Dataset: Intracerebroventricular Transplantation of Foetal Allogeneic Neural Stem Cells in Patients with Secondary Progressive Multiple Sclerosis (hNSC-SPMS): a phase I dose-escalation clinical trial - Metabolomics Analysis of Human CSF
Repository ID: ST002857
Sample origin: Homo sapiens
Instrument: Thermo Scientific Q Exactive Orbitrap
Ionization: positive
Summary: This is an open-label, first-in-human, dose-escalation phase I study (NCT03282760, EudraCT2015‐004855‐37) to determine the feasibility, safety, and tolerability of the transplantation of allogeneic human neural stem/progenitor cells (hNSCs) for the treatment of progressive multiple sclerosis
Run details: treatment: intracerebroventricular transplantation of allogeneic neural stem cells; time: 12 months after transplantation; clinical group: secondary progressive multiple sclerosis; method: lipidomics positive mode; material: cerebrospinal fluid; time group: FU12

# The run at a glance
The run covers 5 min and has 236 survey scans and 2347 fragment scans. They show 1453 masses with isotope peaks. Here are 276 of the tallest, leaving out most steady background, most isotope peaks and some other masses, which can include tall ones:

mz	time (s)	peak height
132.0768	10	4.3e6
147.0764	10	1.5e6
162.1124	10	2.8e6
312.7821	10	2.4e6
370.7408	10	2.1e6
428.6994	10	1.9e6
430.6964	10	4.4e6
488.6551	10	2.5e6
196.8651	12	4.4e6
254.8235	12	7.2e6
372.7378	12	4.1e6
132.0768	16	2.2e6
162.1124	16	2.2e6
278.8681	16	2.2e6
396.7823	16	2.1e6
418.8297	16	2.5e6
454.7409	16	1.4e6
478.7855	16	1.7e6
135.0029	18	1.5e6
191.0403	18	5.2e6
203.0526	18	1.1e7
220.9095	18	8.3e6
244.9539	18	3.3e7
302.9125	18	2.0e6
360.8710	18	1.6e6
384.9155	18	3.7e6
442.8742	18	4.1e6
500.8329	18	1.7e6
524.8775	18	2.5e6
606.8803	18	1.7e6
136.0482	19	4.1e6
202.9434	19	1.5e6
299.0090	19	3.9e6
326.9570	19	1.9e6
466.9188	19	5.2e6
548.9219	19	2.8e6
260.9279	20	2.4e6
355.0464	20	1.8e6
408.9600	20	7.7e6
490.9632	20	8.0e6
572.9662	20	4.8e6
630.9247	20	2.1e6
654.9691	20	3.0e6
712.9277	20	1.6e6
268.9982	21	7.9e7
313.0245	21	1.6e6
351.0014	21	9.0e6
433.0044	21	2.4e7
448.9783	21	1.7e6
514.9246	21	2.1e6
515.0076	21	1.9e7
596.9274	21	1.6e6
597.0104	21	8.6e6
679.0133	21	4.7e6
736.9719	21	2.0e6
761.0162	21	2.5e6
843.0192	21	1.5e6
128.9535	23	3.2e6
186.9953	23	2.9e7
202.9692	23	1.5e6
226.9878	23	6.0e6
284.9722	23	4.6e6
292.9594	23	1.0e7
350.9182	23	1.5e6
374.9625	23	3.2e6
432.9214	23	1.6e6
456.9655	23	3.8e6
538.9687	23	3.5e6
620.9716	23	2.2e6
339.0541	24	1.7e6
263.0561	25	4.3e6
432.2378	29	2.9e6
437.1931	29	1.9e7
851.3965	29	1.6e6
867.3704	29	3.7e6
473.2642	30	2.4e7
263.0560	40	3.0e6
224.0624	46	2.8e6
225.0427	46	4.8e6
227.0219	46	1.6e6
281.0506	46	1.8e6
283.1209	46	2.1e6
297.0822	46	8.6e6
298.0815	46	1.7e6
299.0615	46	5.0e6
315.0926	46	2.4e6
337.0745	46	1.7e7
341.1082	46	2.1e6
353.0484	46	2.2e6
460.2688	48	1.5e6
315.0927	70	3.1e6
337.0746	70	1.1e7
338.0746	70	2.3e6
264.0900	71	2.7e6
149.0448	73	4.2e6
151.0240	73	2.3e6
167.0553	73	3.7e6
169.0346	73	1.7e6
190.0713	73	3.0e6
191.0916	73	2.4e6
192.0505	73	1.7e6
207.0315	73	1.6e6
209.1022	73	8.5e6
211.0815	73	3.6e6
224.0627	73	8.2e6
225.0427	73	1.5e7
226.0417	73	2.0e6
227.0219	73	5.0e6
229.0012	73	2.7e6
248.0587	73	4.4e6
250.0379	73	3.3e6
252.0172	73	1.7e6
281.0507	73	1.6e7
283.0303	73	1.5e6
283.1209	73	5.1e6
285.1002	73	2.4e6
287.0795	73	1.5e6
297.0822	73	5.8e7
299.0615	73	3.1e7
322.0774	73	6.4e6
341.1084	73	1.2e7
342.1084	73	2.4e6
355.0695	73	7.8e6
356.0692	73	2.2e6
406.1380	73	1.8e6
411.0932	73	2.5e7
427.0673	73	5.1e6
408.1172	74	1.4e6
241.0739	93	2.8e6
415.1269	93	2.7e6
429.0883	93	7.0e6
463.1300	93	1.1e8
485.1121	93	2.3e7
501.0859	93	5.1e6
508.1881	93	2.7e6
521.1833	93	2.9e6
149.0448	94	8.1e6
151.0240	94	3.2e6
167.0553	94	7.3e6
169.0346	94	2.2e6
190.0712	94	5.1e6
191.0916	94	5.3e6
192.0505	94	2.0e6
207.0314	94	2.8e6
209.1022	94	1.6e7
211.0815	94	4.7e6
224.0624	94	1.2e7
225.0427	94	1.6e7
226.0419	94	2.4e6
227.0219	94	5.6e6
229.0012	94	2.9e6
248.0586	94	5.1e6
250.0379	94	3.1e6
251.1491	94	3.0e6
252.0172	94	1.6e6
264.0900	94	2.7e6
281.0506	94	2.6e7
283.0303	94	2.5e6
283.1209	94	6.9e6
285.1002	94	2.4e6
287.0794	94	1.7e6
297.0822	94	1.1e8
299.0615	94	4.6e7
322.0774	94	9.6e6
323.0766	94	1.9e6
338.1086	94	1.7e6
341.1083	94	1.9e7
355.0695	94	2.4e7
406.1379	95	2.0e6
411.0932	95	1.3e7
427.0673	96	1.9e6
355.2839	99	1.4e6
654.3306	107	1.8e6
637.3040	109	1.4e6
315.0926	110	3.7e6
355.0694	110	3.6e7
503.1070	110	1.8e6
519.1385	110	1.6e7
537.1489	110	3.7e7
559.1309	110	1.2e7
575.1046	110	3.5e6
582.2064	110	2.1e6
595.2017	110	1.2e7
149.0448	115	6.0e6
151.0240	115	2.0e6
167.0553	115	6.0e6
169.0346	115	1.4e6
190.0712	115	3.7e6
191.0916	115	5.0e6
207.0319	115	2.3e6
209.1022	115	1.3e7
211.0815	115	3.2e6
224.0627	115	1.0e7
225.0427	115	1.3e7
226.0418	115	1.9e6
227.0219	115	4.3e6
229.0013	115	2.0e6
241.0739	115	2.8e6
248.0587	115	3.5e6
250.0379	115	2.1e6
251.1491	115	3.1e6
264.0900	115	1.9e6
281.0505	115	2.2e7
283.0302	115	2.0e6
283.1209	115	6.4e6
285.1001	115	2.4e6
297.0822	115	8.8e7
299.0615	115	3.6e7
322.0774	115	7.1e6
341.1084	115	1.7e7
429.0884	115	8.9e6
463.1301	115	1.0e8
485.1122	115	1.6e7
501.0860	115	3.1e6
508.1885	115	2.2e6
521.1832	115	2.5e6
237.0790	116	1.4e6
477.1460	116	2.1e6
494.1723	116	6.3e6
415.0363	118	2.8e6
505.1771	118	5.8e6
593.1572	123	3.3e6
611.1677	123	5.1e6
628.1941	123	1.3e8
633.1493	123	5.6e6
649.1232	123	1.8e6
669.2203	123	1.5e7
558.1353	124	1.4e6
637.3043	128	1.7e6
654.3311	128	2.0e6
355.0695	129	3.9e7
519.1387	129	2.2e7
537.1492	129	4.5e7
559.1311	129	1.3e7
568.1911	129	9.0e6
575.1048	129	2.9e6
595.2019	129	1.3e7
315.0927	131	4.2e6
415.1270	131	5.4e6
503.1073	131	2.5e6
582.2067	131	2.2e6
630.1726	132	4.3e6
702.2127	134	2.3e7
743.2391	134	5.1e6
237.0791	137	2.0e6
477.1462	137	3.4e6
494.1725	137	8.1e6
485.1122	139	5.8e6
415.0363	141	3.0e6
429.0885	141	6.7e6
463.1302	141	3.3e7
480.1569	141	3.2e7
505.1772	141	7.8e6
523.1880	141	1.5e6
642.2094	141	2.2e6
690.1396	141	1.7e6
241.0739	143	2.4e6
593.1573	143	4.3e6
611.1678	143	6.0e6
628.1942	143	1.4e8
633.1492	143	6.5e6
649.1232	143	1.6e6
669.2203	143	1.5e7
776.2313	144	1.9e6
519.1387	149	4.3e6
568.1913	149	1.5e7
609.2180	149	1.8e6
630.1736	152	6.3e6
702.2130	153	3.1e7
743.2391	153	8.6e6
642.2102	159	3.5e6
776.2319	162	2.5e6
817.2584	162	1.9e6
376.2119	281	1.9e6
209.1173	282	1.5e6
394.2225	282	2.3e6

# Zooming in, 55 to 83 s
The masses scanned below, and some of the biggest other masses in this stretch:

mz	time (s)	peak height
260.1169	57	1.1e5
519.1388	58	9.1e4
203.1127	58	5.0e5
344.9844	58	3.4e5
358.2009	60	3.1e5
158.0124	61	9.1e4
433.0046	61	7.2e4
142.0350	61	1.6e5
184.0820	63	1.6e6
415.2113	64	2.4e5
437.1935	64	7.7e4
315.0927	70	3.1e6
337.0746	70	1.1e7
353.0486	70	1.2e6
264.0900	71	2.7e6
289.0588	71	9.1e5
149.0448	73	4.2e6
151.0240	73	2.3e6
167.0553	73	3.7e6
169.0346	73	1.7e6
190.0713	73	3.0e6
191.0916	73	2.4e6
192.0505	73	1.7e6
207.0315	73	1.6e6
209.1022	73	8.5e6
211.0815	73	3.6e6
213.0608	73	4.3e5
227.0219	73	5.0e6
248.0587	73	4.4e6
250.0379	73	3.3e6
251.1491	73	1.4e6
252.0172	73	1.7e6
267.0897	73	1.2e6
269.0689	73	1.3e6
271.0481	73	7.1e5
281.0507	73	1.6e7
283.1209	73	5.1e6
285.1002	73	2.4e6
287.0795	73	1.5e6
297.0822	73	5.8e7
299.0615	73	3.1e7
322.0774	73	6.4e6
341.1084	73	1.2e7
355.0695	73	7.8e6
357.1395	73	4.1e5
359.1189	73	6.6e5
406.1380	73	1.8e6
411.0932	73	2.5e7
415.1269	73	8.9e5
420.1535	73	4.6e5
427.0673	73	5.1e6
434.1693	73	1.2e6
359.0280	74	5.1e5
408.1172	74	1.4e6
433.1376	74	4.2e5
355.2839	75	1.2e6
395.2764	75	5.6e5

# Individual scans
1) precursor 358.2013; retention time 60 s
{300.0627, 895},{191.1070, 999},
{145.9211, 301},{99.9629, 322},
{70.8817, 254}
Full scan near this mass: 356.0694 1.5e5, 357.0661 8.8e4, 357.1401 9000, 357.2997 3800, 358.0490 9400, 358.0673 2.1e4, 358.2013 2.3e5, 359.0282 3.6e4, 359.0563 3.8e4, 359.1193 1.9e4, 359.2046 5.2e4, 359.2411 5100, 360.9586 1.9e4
Ion formula C21H28NO4+; adduct and structure open. Some main peaks are unassigned, so the spectrum may be mixed.

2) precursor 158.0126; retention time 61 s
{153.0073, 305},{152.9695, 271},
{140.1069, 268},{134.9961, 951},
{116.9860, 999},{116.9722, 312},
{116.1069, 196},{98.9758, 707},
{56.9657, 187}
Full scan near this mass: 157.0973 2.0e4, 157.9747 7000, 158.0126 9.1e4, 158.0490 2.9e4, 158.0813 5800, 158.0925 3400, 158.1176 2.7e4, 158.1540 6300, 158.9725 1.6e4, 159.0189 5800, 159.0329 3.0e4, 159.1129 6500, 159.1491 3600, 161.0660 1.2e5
Likely inorganic or metal-containing ion.

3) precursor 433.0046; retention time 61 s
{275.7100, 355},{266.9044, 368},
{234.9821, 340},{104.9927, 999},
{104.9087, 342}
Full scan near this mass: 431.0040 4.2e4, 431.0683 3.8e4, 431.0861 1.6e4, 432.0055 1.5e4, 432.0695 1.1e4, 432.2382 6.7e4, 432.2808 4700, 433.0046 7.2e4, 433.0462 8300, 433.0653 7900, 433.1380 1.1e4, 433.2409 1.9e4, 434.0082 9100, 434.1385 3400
Likely inorganic or metal-containing ion.

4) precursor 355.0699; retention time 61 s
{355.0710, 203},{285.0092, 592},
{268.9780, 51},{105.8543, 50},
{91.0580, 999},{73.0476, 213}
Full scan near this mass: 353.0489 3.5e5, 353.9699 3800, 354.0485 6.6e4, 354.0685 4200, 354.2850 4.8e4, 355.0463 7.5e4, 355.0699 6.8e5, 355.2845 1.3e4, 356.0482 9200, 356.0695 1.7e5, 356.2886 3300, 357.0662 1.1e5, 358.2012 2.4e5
Likely siloxane background ion.

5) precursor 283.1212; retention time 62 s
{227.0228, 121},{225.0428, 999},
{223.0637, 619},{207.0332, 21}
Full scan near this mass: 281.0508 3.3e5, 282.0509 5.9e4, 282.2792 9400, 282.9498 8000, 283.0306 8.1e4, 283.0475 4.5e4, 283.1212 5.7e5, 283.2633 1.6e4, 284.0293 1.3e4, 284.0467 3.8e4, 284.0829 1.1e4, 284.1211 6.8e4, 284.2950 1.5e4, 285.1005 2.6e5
Likely siloxane background ion.

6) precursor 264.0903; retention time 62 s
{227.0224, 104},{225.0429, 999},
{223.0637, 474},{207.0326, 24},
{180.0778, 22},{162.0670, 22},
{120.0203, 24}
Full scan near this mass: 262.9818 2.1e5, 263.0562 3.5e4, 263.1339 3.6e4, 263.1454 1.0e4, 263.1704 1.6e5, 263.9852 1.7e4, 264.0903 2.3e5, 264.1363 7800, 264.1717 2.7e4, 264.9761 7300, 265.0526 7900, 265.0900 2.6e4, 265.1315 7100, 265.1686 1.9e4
Likely siloxane background ion.

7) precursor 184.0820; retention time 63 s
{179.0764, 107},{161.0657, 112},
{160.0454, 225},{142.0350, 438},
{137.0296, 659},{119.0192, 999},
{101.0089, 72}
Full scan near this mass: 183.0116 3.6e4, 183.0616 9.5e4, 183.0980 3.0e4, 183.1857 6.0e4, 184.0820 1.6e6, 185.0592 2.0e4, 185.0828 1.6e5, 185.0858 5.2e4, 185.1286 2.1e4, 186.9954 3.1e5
Likely magnesium adduct ion: MgC7H14NO3+.

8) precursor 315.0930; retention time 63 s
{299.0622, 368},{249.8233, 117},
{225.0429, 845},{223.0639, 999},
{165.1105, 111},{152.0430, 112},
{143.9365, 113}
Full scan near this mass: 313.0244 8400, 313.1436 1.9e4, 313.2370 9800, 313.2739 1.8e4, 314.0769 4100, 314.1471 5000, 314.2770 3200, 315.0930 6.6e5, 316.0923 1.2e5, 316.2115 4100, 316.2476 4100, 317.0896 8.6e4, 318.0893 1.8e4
Likely siloxane background ion.

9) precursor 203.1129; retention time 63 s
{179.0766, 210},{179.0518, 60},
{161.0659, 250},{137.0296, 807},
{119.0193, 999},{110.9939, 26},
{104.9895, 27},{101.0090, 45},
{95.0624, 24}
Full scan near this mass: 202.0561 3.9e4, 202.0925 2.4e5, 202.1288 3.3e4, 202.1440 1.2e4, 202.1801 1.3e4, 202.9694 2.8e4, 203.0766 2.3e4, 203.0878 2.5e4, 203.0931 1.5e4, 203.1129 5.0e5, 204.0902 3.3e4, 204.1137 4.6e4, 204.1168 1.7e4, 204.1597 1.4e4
Likely magnesium adduct ion: MgC8H19O4+.

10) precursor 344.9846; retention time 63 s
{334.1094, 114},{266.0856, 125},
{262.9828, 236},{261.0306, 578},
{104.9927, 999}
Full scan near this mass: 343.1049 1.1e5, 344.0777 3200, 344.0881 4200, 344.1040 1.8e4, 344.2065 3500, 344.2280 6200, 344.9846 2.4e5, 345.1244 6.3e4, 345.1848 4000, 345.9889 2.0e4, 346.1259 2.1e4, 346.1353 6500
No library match. Tentative formulas, best first: C13H8Cl2FN2O4+ 0.27.

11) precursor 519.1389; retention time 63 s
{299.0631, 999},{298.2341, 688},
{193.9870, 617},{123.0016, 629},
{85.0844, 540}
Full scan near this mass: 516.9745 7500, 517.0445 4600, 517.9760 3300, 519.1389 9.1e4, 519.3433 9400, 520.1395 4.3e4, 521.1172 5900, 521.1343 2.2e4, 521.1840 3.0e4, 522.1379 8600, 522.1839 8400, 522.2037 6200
Likely siloxane background ion. This scan alone may not settle the call.

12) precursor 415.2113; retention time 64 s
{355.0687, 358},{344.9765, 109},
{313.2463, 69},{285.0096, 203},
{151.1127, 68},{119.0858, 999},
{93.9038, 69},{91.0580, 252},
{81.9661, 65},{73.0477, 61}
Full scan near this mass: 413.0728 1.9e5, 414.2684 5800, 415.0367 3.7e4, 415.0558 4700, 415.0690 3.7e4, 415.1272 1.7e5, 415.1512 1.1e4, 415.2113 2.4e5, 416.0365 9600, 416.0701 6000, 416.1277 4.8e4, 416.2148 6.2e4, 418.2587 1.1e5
Tentative composition C24H31O6+. The spectrum may be mixed.
Peaks: 119.0858 = C9H11+; 151.1127 = C10H15O+

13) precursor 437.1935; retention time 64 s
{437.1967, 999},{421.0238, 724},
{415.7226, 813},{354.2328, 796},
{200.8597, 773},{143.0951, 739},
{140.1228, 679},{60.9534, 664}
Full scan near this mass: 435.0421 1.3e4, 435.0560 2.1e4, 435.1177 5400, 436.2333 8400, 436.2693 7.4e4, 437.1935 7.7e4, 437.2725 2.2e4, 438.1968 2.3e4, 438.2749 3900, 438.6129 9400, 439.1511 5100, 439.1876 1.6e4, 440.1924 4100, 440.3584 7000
Tentative composition C24H30NaO6+. This ion alone may not settle the call. Some main peaks are unassigned, so the spectrum may be mixed.

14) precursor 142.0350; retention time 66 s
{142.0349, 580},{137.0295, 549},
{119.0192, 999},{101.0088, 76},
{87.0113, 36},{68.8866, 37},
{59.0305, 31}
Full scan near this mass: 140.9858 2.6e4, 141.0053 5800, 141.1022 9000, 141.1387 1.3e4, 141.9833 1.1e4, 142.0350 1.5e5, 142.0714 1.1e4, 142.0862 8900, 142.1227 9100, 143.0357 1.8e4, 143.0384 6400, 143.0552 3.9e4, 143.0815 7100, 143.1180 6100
Likely magnesium adduct ion: MgC4H8NO3+.

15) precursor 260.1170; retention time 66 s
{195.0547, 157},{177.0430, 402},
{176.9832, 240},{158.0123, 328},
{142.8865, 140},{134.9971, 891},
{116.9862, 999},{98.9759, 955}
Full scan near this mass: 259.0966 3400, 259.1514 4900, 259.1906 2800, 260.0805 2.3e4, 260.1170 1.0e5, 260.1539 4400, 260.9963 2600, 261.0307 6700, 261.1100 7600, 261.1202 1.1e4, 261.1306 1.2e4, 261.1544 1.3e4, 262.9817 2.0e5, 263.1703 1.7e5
Likely calcium adduct ion: CaC10H22NO4+.

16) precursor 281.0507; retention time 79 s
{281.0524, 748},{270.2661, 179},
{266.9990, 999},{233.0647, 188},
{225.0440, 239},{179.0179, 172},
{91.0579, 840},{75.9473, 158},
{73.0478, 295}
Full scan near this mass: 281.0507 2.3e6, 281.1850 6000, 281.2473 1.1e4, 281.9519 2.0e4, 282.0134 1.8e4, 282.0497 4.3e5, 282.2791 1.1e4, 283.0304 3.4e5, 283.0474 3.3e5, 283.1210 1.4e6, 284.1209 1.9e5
Likely siloxane background ion.

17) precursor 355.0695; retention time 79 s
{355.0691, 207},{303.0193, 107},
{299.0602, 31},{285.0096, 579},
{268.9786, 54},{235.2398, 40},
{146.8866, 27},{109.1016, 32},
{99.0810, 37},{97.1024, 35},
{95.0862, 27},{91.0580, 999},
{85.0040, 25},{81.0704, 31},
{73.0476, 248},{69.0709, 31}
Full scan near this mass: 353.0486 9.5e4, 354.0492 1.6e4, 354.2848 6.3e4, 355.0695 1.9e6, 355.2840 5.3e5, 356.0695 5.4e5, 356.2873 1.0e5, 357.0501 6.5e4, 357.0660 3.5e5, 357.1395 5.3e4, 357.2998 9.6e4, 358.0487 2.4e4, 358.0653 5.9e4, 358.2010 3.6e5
Likely siloxane background ion.

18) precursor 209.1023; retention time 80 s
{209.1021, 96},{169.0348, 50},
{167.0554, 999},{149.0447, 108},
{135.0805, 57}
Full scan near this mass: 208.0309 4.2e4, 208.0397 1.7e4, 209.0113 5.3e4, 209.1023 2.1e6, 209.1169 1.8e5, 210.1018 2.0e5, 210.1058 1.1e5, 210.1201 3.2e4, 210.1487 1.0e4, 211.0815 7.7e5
Tentative composition C8H17O6+.
Chance of each structure for C8H16O6 [M+H]+: propan-2-yl (2S,3R,4R)-2,3,4,5-tetrahydroxypentanoate, CC(C)OC(=O)C(O)C(O)C(O)CO (0.19); none of these (0.81)
Peaks: 149.0447 = C5H9O5+ (C3H8O lost); 167.0554 = C5H11O6+ (C3H6 lost); 209.1021 = C8H17O6+ precursor

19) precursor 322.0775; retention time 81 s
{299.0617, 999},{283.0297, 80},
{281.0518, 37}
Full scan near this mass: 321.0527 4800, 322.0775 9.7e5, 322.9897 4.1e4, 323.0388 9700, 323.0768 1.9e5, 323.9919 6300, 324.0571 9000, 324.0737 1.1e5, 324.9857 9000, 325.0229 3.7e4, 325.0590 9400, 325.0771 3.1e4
Likely siloxane background ion.

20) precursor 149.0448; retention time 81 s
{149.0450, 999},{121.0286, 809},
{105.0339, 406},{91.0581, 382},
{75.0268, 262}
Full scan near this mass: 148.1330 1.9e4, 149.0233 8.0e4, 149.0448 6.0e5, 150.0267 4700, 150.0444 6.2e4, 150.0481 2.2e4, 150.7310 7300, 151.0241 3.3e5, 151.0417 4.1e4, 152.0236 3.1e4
Elutes with scan 18, whose fragments include this mass, so it may be a piece broken off in the ion source. Going by this scan only: Tentative composition C5H9O5+. This ion alone may not settle the call.

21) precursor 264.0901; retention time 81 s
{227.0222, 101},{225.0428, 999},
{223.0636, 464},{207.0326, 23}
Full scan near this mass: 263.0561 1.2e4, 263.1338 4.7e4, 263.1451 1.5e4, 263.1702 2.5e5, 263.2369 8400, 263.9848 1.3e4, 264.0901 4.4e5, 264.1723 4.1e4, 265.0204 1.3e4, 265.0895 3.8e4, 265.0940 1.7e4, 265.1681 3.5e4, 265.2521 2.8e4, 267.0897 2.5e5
Likely siloxane background ion.

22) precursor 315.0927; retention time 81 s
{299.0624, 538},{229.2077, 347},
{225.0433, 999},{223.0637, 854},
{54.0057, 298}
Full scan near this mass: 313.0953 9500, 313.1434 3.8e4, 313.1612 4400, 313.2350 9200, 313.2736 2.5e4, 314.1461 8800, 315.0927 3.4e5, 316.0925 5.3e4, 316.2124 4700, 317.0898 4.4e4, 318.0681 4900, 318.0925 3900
Likely siloxane background ion. This scan alone may not settle the call.

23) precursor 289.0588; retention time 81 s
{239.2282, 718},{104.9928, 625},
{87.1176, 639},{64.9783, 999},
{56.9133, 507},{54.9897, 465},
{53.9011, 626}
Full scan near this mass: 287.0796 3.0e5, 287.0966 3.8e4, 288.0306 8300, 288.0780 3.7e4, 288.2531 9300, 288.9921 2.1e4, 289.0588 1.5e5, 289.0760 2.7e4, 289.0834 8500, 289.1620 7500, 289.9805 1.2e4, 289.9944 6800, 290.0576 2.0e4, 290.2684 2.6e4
Tentative composition C11H14ClN2O5+. This scan alone may not settle the call. Some main peaks are unassigned, so the spectrum may be mixed.

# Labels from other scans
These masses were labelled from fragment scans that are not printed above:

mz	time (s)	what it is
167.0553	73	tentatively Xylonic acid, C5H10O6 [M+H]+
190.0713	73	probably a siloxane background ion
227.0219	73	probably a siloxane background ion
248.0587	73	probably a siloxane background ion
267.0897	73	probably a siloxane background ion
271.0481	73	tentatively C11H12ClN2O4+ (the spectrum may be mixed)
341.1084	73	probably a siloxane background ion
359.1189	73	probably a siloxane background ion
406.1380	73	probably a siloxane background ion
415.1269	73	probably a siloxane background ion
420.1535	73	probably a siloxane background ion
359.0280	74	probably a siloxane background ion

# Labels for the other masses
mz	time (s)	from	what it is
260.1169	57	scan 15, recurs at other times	probably a calcium adduct ion (perhaps background, or a peak's tail)
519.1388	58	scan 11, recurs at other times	probably a siloxane background ion (perhaps background, or a peak's tail)
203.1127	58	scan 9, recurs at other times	probably a magnesium adduct ion (perhaps background, or a peak's tail)
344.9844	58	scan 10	unlabelled
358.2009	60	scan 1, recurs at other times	probably C21H28NO4+ (the spectrum may be mixed) (perhaps background, or a peak's tail)
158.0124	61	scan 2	probably an inorganic or metal-containing ion
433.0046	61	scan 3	probably an inorganic or metal-containing ion
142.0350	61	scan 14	probably a magnesium adduct ion
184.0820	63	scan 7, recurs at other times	probably a magnesium adduct ion (perhaps background, or a peak's tail)
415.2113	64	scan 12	tentatively C24H31O6+ (the spectrum may be mixed)
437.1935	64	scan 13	tentatively C24H30NaO6+ (the spectrum may be mixed)
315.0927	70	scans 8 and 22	probably a siloxane background ion
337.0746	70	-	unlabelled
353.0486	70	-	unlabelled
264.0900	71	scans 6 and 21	probably a siloxane background ion
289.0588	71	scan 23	tentatively C11H14ClN2O5+ (the spectrum may be mixed)
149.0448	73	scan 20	tentatively C5H9O5+
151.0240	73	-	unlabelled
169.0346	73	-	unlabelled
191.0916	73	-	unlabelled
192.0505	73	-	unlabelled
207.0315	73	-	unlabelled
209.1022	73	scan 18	tentatively C8H17O6+
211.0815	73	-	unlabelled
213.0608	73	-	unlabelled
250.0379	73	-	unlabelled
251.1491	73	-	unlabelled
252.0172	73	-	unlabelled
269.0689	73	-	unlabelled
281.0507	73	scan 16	probably a siloxane background ion
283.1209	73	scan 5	probably a siloxane background ion
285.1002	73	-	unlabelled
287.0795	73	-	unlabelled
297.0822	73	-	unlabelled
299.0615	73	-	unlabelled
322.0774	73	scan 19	probably a siloxane background ion
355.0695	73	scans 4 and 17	probably a siloxane background ion
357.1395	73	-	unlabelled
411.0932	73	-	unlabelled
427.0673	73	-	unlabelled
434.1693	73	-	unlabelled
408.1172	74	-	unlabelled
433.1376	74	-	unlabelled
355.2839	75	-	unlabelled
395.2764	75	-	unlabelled